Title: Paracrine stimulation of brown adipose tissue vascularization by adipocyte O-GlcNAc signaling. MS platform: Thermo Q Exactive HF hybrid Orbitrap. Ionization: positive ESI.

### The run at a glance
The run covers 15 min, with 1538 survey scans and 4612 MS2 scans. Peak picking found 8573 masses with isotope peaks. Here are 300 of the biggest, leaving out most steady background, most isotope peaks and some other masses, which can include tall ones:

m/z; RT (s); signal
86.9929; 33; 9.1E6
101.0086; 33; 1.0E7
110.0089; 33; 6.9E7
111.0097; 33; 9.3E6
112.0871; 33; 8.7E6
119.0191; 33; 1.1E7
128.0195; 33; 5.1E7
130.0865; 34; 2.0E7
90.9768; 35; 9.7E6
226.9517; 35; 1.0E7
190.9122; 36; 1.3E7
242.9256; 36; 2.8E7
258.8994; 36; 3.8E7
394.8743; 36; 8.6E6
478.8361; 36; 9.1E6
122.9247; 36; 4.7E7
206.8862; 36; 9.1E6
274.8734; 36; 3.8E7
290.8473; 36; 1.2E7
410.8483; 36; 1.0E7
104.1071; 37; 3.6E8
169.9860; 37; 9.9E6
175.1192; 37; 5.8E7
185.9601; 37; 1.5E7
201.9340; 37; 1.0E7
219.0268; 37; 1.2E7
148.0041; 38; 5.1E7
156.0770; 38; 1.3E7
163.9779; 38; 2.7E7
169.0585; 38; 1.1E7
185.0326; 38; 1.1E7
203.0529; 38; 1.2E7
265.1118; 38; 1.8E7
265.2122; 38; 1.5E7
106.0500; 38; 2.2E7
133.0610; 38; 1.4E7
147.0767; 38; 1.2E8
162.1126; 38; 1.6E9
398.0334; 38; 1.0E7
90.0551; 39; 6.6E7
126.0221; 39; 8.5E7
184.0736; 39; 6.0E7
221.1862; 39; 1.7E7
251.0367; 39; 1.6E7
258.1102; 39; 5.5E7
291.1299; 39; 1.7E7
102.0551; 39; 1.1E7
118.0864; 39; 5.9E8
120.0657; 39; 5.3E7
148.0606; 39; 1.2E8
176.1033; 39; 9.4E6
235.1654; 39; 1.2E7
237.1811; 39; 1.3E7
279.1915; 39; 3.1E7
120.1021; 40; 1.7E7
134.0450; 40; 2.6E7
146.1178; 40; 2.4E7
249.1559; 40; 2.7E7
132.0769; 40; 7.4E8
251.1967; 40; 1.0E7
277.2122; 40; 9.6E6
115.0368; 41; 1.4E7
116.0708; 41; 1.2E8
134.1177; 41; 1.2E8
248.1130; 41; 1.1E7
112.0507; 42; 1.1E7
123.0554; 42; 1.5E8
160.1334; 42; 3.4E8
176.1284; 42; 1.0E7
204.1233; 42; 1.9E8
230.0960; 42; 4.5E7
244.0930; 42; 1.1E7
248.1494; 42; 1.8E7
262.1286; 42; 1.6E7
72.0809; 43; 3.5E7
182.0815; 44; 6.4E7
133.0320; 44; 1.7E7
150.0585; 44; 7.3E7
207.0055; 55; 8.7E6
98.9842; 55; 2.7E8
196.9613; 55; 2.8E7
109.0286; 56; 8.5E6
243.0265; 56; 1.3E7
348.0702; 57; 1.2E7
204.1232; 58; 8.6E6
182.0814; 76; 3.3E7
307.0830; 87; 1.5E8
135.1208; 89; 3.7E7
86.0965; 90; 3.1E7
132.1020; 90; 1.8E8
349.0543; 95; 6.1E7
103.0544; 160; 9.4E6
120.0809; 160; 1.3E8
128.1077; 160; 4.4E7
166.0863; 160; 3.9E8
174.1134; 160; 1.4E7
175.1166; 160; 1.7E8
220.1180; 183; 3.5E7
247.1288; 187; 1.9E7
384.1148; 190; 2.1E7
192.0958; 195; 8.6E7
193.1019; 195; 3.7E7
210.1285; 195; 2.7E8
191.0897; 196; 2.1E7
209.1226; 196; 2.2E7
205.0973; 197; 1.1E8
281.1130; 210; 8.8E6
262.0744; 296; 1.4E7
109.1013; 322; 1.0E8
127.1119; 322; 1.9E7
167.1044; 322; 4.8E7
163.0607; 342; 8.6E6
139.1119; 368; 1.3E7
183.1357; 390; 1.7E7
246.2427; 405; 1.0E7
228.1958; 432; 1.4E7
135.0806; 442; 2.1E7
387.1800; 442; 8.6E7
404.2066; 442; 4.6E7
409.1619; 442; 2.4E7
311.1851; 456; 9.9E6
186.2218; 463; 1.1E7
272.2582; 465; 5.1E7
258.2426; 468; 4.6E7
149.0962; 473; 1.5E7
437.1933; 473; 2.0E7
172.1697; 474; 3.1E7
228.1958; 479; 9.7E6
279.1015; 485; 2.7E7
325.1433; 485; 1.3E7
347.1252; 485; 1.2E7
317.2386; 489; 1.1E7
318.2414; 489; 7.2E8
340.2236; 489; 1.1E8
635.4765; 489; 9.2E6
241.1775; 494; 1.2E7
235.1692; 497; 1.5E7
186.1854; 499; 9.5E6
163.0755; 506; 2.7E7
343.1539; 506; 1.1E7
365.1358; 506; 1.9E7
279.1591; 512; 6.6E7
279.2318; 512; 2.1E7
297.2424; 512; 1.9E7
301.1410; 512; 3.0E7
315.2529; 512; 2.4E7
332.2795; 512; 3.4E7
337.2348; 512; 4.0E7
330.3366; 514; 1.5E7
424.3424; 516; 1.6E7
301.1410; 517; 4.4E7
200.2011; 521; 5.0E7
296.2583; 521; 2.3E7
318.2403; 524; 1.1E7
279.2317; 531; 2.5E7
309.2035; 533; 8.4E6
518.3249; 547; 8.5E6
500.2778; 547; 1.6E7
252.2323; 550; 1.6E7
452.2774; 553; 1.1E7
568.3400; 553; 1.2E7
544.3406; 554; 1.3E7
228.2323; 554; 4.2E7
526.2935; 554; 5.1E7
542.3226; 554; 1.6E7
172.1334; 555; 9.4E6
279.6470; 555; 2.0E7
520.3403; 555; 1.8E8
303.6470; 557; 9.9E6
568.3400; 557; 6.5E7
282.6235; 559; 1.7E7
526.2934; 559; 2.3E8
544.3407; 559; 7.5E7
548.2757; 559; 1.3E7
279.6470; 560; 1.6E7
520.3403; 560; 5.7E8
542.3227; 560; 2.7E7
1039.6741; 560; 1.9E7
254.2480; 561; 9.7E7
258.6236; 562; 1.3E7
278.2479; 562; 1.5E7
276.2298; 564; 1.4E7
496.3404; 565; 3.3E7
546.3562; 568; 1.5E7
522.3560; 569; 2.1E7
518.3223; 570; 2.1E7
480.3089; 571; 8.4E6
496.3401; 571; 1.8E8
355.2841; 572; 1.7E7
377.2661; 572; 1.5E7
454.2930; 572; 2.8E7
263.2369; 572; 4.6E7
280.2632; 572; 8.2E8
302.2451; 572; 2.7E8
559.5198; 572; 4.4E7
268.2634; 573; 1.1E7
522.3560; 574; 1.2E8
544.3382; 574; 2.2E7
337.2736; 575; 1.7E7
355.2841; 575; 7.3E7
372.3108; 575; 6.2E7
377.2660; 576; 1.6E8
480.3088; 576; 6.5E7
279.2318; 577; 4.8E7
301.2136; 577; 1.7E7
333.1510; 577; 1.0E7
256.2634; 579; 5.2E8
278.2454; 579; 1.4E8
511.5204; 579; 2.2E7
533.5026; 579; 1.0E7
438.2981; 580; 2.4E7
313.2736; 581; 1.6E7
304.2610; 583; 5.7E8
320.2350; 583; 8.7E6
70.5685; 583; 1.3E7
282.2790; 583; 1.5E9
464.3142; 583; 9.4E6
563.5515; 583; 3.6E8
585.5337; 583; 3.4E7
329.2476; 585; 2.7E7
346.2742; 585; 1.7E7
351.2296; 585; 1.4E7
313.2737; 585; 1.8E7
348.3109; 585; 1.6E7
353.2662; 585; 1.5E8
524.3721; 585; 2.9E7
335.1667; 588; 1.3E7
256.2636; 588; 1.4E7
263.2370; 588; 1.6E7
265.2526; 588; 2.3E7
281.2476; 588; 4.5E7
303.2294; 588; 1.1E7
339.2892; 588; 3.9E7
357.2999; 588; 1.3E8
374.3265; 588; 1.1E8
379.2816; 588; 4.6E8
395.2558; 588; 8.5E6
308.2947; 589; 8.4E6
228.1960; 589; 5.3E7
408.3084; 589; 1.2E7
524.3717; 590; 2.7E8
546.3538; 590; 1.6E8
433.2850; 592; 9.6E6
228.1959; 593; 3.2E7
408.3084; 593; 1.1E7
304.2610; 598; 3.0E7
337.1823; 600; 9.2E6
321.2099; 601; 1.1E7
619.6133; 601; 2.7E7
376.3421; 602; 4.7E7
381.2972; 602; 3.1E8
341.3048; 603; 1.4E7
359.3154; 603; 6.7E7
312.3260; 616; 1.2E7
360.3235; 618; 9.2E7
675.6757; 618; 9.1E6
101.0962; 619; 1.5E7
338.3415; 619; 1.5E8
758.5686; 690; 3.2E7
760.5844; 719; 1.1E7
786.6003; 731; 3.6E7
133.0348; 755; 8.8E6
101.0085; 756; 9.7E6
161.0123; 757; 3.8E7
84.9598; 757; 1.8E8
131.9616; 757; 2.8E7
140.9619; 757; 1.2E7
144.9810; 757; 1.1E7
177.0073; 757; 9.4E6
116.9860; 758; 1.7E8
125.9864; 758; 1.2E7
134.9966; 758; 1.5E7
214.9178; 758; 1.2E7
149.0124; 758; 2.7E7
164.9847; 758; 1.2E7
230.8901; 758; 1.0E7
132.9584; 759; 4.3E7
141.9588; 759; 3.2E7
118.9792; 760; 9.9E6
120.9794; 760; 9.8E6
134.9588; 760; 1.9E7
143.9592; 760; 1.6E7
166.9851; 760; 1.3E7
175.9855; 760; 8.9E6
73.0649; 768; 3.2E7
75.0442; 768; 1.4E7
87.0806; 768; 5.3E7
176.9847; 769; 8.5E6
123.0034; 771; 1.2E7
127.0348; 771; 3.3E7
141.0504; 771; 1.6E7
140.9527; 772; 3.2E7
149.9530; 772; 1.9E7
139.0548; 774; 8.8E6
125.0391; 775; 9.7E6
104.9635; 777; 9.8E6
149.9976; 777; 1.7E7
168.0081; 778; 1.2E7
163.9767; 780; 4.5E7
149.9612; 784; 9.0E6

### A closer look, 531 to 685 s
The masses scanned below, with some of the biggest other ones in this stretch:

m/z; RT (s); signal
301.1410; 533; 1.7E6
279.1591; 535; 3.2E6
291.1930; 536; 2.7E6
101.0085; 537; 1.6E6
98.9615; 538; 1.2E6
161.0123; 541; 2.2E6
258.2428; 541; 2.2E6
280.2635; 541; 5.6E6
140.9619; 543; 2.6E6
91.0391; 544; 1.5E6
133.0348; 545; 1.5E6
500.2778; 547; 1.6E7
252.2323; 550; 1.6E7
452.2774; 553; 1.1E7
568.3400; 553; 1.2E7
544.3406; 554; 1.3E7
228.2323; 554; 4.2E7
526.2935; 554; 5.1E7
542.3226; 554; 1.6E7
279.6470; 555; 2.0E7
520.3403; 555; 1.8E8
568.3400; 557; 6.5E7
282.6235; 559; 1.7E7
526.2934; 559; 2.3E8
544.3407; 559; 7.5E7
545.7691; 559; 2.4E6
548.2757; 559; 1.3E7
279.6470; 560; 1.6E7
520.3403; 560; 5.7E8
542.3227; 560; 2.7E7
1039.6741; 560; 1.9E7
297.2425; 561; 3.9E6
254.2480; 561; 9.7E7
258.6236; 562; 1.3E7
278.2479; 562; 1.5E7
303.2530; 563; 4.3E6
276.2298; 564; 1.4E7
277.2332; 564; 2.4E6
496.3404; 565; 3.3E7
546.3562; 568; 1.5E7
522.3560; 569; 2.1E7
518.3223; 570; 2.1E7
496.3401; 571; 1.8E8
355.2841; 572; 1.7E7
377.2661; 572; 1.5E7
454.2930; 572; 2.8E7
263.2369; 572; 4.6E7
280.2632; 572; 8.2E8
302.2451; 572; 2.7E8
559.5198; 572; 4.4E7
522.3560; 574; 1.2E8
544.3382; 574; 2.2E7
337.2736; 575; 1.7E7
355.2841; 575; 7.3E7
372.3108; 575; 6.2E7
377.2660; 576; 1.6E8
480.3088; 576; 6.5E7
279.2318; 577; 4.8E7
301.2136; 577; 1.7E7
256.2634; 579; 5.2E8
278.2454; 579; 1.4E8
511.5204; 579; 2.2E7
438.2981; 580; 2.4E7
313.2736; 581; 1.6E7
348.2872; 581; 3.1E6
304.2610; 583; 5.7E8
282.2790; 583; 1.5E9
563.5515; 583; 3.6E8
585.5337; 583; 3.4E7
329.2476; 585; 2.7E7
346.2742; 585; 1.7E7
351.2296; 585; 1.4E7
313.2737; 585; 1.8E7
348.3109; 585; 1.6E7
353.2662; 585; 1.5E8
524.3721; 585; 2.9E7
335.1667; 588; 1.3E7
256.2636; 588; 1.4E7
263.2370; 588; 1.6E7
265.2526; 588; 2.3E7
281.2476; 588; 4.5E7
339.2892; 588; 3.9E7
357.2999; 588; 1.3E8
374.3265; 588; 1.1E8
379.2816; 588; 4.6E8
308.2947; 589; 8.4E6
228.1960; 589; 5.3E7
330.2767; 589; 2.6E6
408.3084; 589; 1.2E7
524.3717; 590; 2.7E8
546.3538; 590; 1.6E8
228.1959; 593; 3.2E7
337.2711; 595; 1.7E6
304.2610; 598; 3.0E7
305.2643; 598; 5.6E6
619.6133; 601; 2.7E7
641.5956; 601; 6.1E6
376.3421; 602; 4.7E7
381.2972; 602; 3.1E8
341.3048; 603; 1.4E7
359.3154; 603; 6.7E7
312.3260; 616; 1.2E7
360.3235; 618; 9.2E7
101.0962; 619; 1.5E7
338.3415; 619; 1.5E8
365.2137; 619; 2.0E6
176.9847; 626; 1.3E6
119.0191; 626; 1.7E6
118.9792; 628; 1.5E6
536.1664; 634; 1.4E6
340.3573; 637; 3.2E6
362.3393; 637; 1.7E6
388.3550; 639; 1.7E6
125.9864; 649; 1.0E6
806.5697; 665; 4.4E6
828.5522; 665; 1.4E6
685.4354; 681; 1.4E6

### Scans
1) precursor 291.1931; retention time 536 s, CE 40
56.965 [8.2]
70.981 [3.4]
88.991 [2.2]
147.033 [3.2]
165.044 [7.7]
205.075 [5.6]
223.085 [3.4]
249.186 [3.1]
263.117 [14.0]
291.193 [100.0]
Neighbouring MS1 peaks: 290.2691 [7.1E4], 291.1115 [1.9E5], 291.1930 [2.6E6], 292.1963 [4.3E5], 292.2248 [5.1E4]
Ion formula C16H28NaO3+; adduct and structure open. Another ion of the same compound would help confirm this.

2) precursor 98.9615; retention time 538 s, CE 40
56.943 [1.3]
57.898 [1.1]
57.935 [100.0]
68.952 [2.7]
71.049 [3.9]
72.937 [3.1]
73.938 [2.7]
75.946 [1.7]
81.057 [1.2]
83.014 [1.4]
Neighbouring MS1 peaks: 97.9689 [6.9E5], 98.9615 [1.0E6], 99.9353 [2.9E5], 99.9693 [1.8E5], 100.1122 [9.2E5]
Likely inorganic or metal-containing ion. Estimated probability 0.80.

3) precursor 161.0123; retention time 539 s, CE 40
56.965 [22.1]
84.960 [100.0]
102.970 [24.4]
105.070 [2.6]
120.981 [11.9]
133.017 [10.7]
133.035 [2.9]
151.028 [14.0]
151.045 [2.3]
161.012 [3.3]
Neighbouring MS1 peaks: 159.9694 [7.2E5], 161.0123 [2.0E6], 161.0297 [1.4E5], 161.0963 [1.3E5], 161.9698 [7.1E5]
Likely calcium adduct ion: CaC4H9O4+. Estimated probability 0.79.

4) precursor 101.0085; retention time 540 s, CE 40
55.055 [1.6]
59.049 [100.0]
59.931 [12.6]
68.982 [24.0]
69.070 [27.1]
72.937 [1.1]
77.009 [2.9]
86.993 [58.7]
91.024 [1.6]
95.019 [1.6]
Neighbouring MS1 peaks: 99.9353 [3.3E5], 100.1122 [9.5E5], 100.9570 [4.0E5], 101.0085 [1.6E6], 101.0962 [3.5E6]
Likely magnesium adduct ion: MgC2H5O3+. Estimated probability 0.75. The spectrum may be mixed.

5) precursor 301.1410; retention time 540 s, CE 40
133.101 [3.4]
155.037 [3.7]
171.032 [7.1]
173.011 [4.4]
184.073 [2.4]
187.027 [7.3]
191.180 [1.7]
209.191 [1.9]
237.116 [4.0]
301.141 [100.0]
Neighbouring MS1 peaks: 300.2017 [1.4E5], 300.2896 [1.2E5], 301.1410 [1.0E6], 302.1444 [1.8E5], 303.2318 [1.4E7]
No confident formula. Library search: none.

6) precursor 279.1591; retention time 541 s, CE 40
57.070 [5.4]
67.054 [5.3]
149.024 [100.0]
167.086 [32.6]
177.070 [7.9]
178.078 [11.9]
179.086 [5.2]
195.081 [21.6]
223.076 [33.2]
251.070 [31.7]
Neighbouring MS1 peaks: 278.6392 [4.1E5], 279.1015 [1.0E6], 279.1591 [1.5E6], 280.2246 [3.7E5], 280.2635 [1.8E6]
C16H23O4+; most likely C16H22O4 as [M+H]+. No structure assigned. Estimated probability 1.00. Likely class: Benzene and substituted derivatives. The spectrum may be mixed.
Peak formulas, by exact mass: 195.081 C14H11O+; 179.086 C14H11+; 178.078 C14H10+•; 177.070 C14H9+; 167.086 C13H11+; 149.024 C8H5O3+; 67.054 C5H7+; 57.070 C4H9+
Possible structures for C16H22O4 [M+H]+ (probability): Dibutyl phthalate, CCCCOC(=O)c1ccccc1C(=O)OCCCC 0.20; Diisobutyl phthalate, CC(C)COC(=O)c1ccccc1C(=O)OCC(C)C 0.11; di-sec-butyl phthalate, CCC(C)OC(=O)c1ccccc1C(=O)OC(C)CC 0.09; Dibutyl terephthalate, CCCCOC(=O)c1ccc(C(=O)OCCCC)cc1 0.03; other 0.57

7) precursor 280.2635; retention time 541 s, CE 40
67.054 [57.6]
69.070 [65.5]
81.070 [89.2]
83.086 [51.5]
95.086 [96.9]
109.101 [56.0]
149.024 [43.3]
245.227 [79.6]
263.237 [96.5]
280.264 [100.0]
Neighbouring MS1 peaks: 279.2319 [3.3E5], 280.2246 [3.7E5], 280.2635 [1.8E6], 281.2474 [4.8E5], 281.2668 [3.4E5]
Ion formula C18H34NO+; adduct and structure open. Estimated probability 1.00.
Peak formulas, by exact mass: 280.264 precursor; 263.237 C18H31O+ (NH3 lost); 245.227 C18H29+ (H2O + NH3 lost); 109.101 C8H13+; 95.086 C7H11+; 83.086 C6H11+; 81.070 C6H9+; 69.070 C5H9+; 67.054 C5H7+

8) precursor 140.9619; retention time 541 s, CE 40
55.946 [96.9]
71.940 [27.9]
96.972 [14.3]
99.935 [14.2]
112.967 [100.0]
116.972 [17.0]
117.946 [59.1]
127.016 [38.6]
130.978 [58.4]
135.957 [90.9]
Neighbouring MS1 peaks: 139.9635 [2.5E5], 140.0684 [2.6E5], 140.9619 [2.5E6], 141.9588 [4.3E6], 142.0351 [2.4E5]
Likely inorganic or metal-containing ion. Estimated probability 0.80.

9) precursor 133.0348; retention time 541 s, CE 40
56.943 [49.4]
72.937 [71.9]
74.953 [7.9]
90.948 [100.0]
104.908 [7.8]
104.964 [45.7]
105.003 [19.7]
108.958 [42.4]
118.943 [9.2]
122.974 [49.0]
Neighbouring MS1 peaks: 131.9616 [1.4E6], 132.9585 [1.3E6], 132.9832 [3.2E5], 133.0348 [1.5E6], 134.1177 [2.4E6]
Likely inorganic or metal-containing ion. Estimated probability 0.80. The spectrum may be mixed.

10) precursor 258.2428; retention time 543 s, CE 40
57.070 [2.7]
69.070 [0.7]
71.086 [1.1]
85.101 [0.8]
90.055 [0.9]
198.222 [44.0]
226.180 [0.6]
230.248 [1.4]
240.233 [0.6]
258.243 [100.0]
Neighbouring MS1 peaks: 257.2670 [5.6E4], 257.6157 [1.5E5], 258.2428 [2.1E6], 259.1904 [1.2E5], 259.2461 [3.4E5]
[M+H]+ of C15H31NO2; a weak lead is 3-(dodecylamino)propanoic acid, CCCCCCCCCCCCNCCC(=O)O or something close to it. Estimated probability 0.52.
Peak formulas, by exact mass: 258.243 precursor; 198.222 C13H28N+ (C2H4O2 lost); 57.070 C4H9+

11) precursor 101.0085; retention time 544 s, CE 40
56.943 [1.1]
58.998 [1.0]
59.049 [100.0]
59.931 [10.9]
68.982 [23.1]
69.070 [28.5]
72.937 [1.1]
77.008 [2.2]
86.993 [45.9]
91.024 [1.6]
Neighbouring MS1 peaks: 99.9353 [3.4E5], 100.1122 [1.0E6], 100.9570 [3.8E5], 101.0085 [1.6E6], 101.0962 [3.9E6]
Likely magnesium adduct ion: MgC2H5O3+. This scan alone may not settle the call. Estimated probability 0.74. The spectrum may be mixed.

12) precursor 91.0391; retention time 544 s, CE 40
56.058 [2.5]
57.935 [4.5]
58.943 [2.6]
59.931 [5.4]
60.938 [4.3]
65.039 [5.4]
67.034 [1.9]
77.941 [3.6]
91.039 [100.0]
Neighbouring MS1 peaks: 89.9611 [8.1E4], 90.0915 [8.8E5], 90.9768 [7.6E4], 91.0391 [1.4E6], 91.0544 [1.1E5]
Ion formula probably C3H7O3+. This scan alone may not settle the call.

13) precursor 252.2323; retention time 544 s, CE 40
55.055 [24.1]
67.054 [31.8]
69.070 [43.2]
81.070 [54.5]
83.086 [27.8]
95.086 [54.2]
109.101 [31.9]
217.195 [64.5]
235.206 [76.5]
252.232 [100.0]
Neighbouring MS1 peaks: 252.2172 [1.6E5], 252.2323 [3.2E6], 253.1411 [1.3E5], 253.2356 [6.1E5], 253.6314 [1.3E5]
Tentatively the lipid FA 16:2 amide (C16H29NO, [M+H]+). Estimated probability 0.54.
Peak formulas, by exact mass: 252.232 precursor; 235.206 C16H27O+ (NH3 lost); 217.195 C16H25+ (H2O + NH3 lost); 109.101 C8H13+; 95.086 C7H11+; 83.086 C6H11+; 81.070 C6H9+; 69.070 C5H9+; 67.054 C5H7+; 55.055 C4H7+

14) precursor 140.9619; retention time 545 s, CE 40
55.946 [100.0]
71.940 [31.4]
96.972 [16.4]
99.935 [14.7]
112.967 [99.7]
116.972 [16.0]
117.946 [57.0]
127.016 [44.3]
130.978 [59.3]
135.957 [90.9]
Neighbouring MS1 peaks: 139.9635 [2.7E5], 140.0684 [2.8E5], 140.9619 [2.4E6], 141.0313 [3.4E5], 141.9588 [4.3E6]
Likely inorganic or metal-containing ion. Estimated probability 0.80.

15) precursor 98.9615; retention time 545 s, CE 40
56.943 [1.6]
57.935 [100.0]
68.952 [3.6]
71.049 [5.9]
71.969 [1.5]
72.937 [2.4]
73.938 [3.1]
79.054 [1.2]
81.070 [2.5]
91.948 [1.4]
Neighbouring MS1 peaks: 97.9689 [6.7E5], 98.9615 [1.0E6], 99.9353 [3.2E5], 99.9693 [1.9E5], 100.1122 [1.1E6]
Likely inorganic or metal-containing ion. Estimated probability 0.80.

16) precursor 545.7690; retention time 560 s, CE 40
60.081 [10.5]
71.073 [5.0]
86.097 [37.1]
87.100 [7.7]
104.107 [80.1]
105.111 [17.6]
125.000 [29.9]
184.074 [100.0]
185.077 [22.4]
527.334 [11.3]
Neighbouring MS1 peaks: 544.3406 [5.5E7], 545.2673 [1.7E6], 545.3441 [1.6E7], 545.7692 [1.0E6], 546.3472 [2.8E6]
No confident formula. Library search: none. The spectrum may be mixed.

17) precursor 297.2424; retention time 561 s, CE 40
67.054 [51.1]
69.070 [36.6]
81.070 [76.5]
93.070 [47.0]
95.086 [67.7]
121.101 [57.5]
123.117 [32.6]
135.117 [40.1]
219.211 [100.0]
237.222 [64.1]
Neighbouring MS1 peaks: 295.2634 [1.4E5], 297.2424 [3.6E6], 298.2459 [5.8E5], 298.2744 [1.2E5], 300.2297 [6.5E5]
Ion formula C18H33O3+; adduct and structure open. Estimated probability 1.00.
Peak formulas, by exact mass: 237.222 C16H29O+ (C2H4O2 lost); 219.211 C16H27+ (C2H6O3 lost); 135.117 C10H15+; 123.117 C9H15+; 121.101 C9H13+; 95.086 C7H11+; 93.070 C7H9+; 81.070 C6H9+; 69.070 C5H9+; 67.054 C5H7+

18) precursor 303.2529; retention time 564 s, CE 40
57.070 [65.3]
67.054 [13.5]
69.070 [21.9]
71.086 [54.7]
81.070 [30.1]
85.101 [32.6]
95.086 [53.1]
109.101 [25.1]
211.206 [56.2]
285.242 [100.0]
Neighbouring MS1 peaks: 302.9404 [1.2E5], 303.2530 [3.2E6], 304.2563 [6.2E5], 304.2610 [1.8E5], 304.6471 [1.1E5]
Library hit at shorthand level: MG 14:0 | C17H34O4 | [M+H]+. The spectrum gives chain length, not branching or attachment site.
Peak formulas, by exact mass: 285.242 C17H33O3+ (H2O lost); 211.206 C14H27O+ (C3H8O3 lost); 109.101 C8H13+; 95.086 C7H11+; 85.101 C6H13+; 81.070 C6H9+; 71.086 C5H11+; 69.070 C5H9+; 67.054 C5H7+; 57.070 C4H9+

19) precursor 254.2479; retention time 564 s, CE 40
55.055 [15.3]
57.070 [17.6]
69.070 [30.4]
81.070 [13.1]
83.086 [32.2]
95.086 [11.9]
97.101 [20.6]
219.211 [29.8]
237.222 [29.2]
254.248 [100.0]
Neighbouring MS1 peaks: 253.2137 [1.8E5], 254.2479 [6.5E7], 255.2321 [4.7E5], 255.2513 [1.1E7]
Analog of FA 22:1 amide; mass difference -84.0939, -C6H12. That gives C16H31NO ([M+H]+). Suggests C6H12 fewer (shorter chain).
Peak formulas, by exact mass: 254.248 precursor; 237.222 C16H29O+ (NH3 lost); 219.211 C16H27+ (H2O + NH3 lost); 97.101 C7H13+; 95.086 C7H11+; 83.086 C6H11+; 81.070 C6H9+; 69.070 C5H9+; 57.070 C4H9+; 55.055 C4H7+

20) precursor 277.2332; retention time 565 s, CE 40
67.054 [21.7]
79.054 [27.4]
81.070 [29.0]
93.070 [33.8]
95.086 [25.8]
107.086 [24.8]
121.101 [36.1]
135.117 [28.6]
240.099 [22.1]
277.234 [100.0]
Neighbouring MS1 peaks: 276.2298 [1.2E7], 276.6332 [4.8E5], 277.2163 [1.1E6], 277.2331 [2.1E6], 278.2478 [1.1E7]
No confident formula. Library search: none.

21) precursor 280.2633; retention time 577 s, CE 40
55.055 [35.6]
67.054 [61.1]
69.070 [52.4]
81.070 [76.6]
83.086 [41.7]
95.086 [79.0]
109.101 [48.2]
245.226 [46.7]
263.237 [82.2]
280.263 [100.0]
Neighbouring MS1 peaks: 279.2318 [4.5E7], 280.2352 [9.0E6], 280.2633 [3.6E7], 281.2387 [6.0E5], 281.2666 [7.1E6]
Tentatively the lipid FA 18:2 amide (C18H33NO, [M+H]+). Estimated probability 0.52.
Peak formulas, by exact mass: 280.263 precursor; 263.237 C18H31O+ (NH3 lost); 245.226 C18H29+ (H2O + NH3 lost); 109.101 C8H13+; 95.086 C7H11+; 83.086 C6H11+; 81.070 C6H9+; 69.070 C5H9+; 67.054 C5H7+; 55.055 C4H7+

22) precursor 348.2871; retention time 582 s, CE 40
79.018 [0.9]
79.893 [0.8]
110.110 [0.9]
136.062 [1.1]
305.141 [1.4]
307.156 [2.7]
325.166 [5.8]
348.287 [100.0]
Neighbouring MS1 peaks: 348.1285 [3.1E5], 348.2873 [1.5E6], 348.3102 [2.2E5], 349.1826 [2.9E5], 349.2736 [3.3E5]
No confident formula. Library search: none.

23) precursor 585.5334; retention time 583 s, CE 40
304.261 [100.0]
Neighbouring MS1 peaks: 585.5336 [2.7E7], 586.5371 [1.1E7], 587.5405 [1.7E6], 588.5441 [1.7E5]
Ion formula C36H70N2NaO2+; adduct and structure open. Another ion of the same compound would help confirm this. Estimated probability 0.98.
Peak formulas, by exact mass: 304.261 C18H35NNaO+

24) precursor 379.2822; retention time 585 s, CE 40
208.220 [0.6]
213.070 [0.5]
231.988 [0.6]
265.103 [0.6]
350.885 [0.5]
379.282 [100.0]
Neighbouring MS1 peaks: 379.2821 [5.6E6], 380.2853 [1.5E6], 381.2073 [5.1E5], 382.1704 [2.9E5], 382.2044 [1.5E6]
Ion formula C21H40NaO4+; adduct and structure open. Another ion of the same compound would help confirm this.

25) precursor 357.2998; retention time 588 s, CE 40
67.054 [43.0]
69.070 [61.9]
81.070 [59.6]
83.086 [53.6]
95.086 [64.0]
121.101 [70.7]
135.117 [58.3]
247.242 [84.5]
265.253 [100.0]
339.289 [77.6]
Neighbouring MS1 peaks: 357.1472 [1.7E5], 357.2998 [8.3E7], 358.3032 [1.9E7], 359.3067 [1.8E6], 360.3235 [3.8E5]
Elutes with scan 24, and the two masses fit one molecule, C21H40O4, as [M+Na]+ there and [M+H]+ here. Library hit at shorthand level: MG 18:1 | C21H40O4 | [M+H]+.
Peak formulas, by exact mass: 339.289 C21H39O3+ (H2O lost); 265.253 C18H33O+ (C3H8O3 lost); 247.242 C18H31+; 135.117 C10H15+; 121.101 C9H13+; 95.086 C7H11+; 83.086 C6H11+; 81.070 C6H9+; 69.070 C5H9+; 67.054 C5H7+

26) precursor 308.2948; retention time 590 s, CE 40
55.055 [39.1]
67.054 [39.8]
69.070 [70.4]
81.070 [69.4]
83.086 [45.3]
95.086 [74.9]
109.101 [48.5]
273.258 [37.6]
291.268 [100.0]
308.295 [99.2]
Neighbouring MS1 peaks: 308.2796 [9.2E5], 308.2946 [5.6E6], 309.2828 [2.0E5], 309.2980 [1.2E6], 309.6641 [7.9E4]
C20H38NO+; most likely C20H37NO as [M+H]+. No structure assigned. Estimated probability 0.86.
Peak formulas, by exact mass: 308.295 precursor; 291.268 C20H35O+ (NH3 lost); 273.258 C20H33+ (H2O + NH3 lost); 109.101 C8H13+; 95.086 C7H11+; 83.086 C6H11+; 81.070 C6H9+; 69.070 C5H9+; 67.054 C5H7+; 55.055 C4H7+

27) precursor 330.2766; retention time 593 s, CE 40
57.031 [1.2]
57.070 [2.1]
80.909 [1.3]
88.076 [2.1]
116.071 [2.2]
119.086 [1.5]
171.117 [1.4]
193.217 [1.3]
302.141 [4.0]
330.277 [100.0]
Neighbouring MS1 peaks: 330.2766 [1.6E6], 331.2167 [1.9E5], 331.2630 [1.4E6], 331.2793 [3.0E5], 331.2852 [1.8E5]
Appears at about the same time as scan 26, and the two masses fit one molecule, C20H37NO, as [M+H]+ there and [M+Na]+ here. That would make the ion C20H37NNaO+.

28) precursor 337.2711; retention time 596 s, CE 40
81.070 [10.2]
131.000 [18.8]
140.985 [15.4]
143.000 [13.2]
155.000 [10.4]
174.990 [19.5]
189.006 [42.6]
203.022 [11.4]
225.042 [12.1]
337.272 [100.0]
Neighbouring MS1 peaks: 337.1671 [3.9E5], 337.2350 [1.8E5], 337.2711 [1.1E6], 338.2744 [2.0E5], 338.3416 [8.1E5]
No confident formula. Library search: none.

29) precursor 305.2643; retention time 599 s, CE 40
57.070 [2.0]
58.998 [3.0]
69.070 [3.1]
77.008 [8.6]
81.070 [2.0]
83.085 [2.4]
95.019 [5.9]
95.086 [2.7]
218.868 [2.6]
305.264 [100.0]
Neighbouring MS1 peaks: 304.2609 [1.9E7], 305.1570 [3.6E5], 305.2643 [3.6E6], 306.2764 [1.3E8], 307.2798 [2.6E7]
No confident formula. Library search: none.

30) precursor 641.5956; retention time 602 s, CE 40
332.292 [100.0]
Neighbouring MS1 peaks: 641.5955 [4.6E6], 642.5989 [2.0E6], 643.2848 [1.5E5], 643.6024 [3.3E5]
Ion formula probably C40H78N2NaO2+. Another ion of the same compound would help confirm this. Estimated probability 0.79.
Peak formulas, by exact mass: 332.292 C20H39NNaO+

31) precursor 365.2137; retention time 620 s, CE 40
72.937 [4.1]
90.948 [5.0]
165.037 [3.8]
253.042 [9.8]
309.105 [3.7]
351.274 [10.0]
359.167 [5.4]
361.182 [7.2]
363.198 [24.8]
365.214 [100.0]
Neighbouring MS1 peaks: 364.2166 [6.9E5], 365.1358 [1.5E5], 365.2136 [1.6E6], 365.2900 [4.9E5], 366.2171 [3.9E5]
No confident formula. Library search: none.

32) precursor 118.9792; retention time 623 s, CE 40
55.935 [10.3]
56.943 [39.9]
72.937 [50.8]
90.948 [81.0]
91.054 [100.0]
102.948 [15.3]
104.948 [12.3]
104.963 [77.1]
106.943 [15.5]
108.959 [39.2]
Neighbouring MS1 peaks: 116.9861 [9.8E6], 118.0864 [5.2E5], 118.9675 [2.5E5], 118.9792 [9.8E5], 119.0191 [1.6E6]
Likely inorganic or metal-containing ion. Estimated probability 0.80. The spectrum may be mixed.

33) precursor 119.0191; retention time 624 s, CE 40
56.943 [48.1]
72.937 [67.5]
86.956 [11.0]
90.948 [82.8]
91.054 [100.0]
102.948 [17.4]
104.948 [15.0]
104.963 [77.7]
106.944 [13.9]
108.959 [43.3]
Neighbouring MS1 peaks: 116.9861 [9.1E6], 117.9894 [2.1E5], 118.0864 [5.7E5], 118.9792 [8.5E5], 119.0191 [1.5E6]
Likely inorganic or metal-containing ion. Estimated probability 0.80. The spectrum may be mixed.

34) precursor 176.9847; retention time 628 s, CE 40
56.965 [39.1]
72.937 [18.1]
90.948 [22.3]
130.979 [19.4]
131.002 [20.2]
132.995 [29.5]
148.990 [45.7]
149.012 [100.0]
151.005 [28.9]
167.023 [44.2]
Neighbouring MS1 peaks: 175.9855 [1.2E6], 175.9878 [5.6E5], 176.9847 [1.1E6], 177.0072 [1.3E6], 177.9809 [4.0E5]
Likely metal adduct ion. Estimated probability 0.56. The spectrum may be mixed.

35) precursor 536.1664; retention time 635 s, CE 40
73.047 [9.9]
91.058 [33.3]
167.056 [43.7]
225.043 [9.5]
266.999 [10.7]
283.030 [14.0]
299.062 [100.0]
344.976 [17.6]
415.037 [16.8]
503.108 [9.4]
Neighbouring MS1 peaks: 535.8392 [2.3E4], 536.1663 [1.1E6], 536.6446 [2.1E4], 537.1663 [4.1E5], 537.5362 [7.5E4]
Likely siloxane background ion. Estimated probability 0.95.

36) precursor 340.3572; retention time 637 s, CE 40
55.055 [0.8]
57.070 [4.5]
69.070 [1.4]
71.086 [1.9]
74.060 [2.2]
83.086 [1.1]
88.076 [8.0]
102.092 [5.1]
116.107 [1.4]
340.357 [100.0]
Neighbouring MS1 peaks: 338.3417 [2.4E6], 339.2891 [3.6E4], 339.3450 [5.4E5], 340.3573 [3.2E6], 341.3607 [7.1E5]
[M+H]+ of C22H45NO; a weak lead is Docosanamide, CCCCCCCCCCCCCCCCCCCCCC(N)=O or something close to it. Estimated probability 0.65.
Peak formulas, by exact mass: 340.357 precursor; 116.107 C6H14NO+; 102.092 C5H12NO+; 88.076 C4H10NO+; 83.086 C6H11+; 74.060 C3H8NO+; 71.086 C5H11+; 69.070 C5H9+; 57.070 C4H9+; 55.055 C4H7+

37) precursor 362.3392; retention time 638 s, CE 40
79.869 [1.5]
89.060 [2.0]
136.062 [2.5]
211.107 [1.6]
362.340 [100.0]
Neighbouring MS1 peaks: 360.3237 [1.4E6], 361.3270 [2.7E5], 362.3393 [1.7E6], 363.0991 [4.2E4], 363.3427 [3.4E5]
Appears at about the same time as scan 36, and together they fit one molecule, C22H45NO, as [M+H]+ there and [M+Na]+ here. That would make the ion C22H45NNaO+.

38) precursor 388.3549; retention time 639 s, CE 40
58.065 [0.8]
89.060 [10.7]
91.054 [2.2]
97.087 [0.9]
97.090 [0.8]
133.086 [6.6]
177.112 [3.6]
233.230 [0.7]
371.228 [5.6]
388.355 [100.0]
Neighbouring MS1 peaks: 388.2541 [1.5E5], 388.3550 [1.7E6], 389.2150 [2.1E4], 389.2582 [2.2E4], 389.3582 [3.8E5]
Ion formula C24H47NNaO+; adduct and structure open. Another ion of the same compound would help confirm this.

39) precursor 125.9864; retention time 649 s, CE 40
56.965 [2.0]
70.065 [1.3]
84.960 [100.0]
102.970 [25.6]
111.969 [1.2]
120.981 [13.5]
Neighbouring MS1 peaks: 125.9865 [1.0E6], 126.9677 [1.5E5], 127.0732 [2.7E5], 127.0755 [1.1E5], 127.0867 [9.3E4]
Likely calcium adduct ion: CaC3H4NO2+. Estimated probability 0.65.

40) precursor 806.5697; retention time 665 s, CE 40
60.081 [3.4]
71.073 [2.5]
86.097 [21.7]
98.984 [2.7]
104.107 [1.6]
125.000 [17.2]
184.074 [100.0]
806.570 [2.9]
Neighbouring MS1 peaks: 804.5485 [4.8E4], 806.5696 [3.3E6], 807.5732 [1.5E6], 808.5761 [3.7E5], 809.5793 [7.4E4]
PC 38:6, C46H80NO8P, [M+H]+; phosphatidylcholine by its class-specific fragments.
Peak formulas, by exact mass: 806.570 precursor; 184.074 C5H15NO4P+; 125.000 C2H6O4P+; 86.097 C5H12N+

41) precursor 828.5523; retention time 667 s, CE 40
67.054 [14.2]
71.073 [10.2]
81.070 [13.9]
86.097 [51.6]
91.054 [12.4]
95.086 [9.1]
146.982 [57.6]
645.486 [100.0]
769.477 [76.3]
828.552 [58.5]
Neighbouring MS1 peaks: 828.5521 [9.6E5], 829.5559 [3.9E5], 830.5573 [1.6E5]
Appears at about the same time as scan 40, and the two masses fit one molecule, C46H80NO8P, as [M+H]+ there and [M+Na]+ here. The ion is then C46H80NNaO8P+.
Peak formulas, by exact mass: 828.552 precursor; 769.477 C43H71NaO8P+ (C3H9N lost); 146.982 C2H5NaO4P+; 95.086 C7H11+; 91.054 C7H7+; 86.097 C5H12N+; 81.070 C6H9+; 67.054 C5H7+

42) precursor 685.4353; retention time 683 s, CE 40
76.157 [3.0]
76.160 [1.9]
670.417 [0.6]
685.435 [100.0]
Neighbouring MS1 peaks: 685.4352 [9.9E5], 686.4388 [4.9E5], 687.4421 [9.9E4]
Ion formula C42H63NaO4P+; adduct and structure open. Another ion of the same compound would help confirm this.

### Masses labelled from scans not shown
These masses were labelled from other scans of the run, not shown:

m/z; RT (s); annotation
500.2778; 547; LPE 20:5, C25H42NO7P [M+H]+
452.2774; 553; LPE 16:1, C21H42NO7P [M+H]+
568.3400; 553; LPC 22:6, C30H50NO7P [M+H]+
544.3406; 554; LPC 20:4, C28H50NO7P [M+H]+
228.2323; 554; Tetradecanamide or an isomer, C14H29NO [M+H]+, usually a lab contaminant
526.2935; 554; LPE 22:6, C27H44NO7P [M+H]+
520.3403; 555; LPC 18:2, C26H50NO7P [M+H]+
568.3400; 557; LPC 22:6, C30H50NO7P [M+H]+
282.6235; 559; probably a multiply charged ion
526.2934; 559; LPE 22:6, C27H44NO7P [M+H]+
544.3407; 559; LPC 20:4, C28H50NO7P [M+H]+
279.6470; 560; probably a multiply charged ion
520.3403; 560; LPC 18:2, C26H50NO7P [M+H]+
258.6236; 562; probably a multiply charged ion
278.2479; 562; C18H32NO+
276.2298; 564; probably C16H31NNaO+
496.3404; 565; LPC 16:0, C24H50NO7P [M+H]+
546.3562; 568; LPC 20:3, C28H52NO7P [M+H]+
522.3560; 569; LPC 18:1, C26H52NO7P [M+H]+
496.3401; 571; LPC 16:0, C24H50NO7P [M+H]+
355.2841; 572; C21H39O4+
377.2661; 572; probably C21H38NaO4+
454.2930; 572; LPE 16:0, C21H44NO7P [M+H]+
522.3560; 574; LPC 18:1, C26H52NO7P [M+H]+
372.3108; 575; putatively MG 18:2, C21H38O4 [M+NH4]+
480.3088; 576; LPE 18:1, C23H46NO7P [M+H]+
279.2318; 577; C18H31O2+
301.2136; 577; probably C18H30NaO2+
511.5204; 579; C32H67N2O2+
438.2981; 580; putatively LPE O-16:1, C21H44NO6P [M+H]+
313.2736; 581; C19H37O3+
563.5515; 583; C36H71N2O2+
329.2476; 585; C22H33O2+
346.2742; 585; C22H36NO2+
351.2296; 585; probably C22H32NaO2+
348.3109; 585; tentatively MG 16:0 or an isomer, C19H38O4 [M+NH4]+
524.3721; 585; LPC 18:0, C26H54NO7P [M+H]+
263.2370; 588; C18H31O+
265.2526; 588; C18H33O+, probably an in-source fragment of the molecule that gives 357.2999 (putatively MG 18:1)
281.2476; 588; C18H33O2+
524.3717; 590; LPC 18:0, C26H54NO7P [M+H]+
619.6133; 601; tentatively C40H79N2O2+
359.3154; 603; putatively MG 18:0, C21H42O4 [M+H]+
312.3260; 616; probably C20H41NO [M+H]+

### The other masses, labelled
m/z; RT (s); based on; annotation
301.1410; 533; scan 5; unlabelled
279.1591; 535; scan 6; probably C16H22O4 [M+H]+ (the spectrum may be mixed)
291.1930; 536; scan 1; probably C16H28NaO3+
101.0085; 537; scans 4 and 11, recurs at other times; probably a magnesium adduct ion (perhaps background, or a peak's tail)
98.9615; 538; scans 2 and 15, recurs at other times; probably an inorganic or metal-containing ion (perhaps background, or a peak's tail)
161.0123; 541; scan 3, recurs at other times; probably a calcium adduct ion (perhaps background, or a peak's tail)
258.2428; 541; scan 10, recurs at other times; tentatively 3-(dodecylamino)propanoic acid or an isomer, C15H31NO2 [M+H]+, usually a lab contaminant (perhaps background, or a peak's tail)
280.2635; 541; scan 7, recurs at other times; C18H34NO+ (perhaps background, or a peak's tail)
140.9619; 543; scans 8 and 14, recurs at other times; probably an inorganic or metal-containing ion (perhaps background, or a peak's tail)
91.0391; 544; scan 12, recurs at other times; tentatively C3H7O3+ (perhaps background, or a peak's tail)
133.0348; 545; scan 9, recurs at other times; probably an inorganic or metal-containing ion (perhaps background, or a peak's tail)
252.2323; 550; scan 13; tentatively FA 16:2 amide, C16H29NO [M+H]+
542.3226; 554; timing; probably [M+Na]+ of the molecule that gives 520.3403 (LPC 18:2)
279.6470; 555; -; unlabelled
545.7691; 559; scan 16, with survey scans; probably an isotope peak of 545.2674
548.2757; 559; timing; probably [M+Na]+ of the molecule that gives 526.2934 (LPE 22:6)
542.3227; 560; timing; probably [M+Na]+ of the molecule that gives 520.3403 (LPC 18:2)
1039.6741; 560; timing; probably [2M+H]+ of the molecule that gives 520.3403 (LPC 18:2)
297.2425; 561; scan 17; C18H33O3+
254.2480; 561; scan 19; probably C16H31NO [M+H]+
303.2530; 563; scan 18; putatively MG 14:0, C17H34O4 [M+H]+
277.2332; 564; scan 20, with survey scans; probably an isotope peak of 276.2298
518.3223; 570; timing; probably [M+Na]+ of the molecule that gives 496.3401 (LPC 16:0)
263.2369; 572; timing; probably [M+H-NH3]+ of the molecule that gives 280.2632 (tentatively FA 18:2 amide)
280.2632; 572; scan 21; tentatively FA 18:2 amide, C18H33NO [M+H]+
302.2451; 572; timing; probably [M+Na]+ of the molecule that gives 280.2632 (tentatively FA 18:2 amide)
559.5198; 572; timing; probably [2M+H]+ of the molecule that gives 280.2632 (tentatively FA 18:2 amide)
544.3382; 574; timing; probably [M+Na]+ of the molecule that gives 522.3560 (LPC 18:1)
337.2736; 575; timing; probably [M+H-H2O]+ of the molecule that gives 372.3108 (putatively MG 18:2)
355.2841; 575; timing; probably [M+H]+ of the molecule that gives 372.3108 (putatively MG 18:2)
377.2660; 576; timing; probably [M+Na]+ of the molecule that gives 372.3108 (putatively MG 18:2)
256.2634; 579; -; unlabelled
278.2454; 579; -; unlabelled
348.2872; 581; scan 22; unlabelled
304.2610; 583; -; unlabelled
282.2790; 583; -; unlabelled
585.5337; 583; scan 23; probably C36H70N2NaO2+
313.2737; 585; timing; probably [M+H-H2O]+ of the molecule that gives 348.3109 (tentatively MG 16:0 or an isomer)
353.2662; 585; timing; probably [M+Na]+ of the molecule that gives 348.3109 (tentatively MG 16:0 or an isomer)
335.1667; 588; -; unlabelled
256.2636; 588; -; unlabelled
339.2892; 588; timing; probably [M+H-H2O]+ of the molecule that gives 357.2999 (putatively MG 18:1)
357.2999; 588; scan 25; putatively MG 18:1, C21H40O4 [M+H]+
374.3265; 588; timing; probably [M+NH4]+ of the molecule that gives 357.2999 (putatively MG 18:1)
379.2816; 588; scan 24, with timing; probably [M+Na]+ of the molecule that gives 357.2999 (putatively MG 18:1)
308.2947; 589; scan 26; probably C20H37NO [M+H]+
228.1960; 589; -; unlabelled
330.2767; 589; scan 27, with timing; probably [M+Na]+ of the molecule that gives 308.2947 (C20H37NO)
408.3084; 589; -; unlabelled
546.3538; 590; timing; probably [M+Na]+ of the molecule that gives 524.3717 (LPC 18:0)
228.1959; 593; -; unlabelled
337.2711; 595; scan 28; unlabelled
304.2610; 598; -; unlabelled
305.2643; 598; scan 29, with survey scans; probably an isotope peak of 304.2610
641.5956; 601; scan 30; tentatively C40H78N2NaO2+
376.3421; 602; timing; probably [M+NH4]+ of the molecule that gives 359.3154 (putatively MG 18:0)
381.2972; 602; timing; probably [M+Na]+ of the molecule that gives 359.3154 (putatively MG 18:0)
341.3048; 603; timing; probably [M+H-H2O]+ of the molecule that gives 359.3154 (putatively MG 18:0)
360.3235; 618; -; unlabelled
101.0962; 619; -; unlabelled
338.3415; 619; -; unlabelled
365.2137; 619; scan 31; unlabelled
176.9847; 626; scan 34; probably a metal adduct ion
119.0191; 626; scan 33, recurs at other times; probably an inorganic or metal-containing ion (perhaps background, or a peak's tail)
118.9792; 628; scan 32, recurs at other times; probably an inorganic or metal-containing ion (perhaps background, or a peak's tail)
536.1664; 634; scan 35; probably a siloxane background ion
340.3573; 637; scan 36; tentatively Docosanamide or an isomer, C22H45NO [M+H]+, usually a lab contaminant
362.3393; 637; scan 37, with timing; probably [M+Na]+ of the molecule that gives 340.3573 (tentatively Docosanamide or an isomer), usually a lab contaminant
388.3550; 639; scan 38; probably C24H47NNaO+
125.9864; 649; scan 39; probably a calcium adduct ion
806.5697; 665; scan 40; PC 38:6, C46H80NO8P [M+H]+
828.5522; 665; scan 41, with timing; probably [M+Na]+ of the molecule that gives 806.5697 (PC 38:6)
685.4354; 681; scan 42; probably C42H63NaO4P+

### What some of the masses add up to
- At 555 s, 2 masses probably come from one molecule, LPC 18:2 (C26H50NO7P): 520.3403 [M+H]+ and 542.3226 [M+Na]+.
- At 559 s, 2 masses probably come from one molecule, LPE 22:6 (C27H44NO7P): 526.2934 [M+H]+ and 548.2757 [M+Na]+.
- At 560 s, 3 masses probably come from one molecule, LPC 18:2 (C26H50NO7P): 520.3403 [M+H]+, 542.3227 [M+Na]+ and 1039.6741 [2M+H]+.
- At 571 s, 2 masses probably come from one molecule, LPC 16:0 (C24H50NO7P): 496.3401 [M+H]+ and 518.3223 [M+Na]+.
- At 572 s, 4 masses probably come from one molecule, tentatively FA 18:2 amide (C18H33NO): 280.2632 [M+H]+, 302.2451 [M+Na]+, 559.5198 [2M+H]+ and 263.2369 [M+H-NH3]+.
- At 574 s, 2 masses probably come from one molecule, LPC 18:1 (C26H52NO7P): 522.3560 [M+H]+ and 544.3382 [M+Na]+.
- At 575 s, 4 masses probably come from one molecule, putatively MG 18:2 (C21H38O4): 372.3108 [M+NH4]+, 355.2841 [M+H]+, 377.2660 [M+Na]+ and 337.2736 [M+H-H2O]+.
- At 585 s, 3 masses probably come from one molecule, tentatively MG 16:0 or an isomer (C19H38O4): 348.3109 [M+NH4]+, 353.2662 [M+Na]+ and 313.2737 [M+H-H2O]+.
- At 588 s, 5 masses probably come from one molecule, putatively MG 18:1 (C21H40O4): 357.2999 [M+H]+, 379.2816 [M+Na]+, 374.3265 [M+NH4]+, 339.2892 [M+H-H2O]+ and 265.2526 fragment.
- At 589 s, 2 masses probably come from one molecule, C20H37NO: 308.2947 [M+H]+ and 330.2767 [M+Na]+.
- At 590 s, 2 masses probably come from one molecule, LPC 18:0 (C26H54NO7P): 524.3717 [M+H]+ and 546.3538 [M+Na]+.
- At 603 s, 4 masses probably come from one molecule, putatively MG 18:0 (C21H42O4): 359.3154 [M+H]+, 381.2972 [M+Na]+, 376.3421 [M+NH4]+ and 341.3048 [M+H-H2O]+.
- At 637 s, 2 masses probably come from one molecule, tentatively Docosanamide or an isomer (C22H45NO), usually a lab contaminant: 340.3573 [M+H]+ and 362.3393 [M+Na]+.
- At 665 s, 2 masses probably come from one molecule, PC 38:6 (C46H80NO8P): 806.5697 [M+H]+ and 828.5522 [M+Na]+.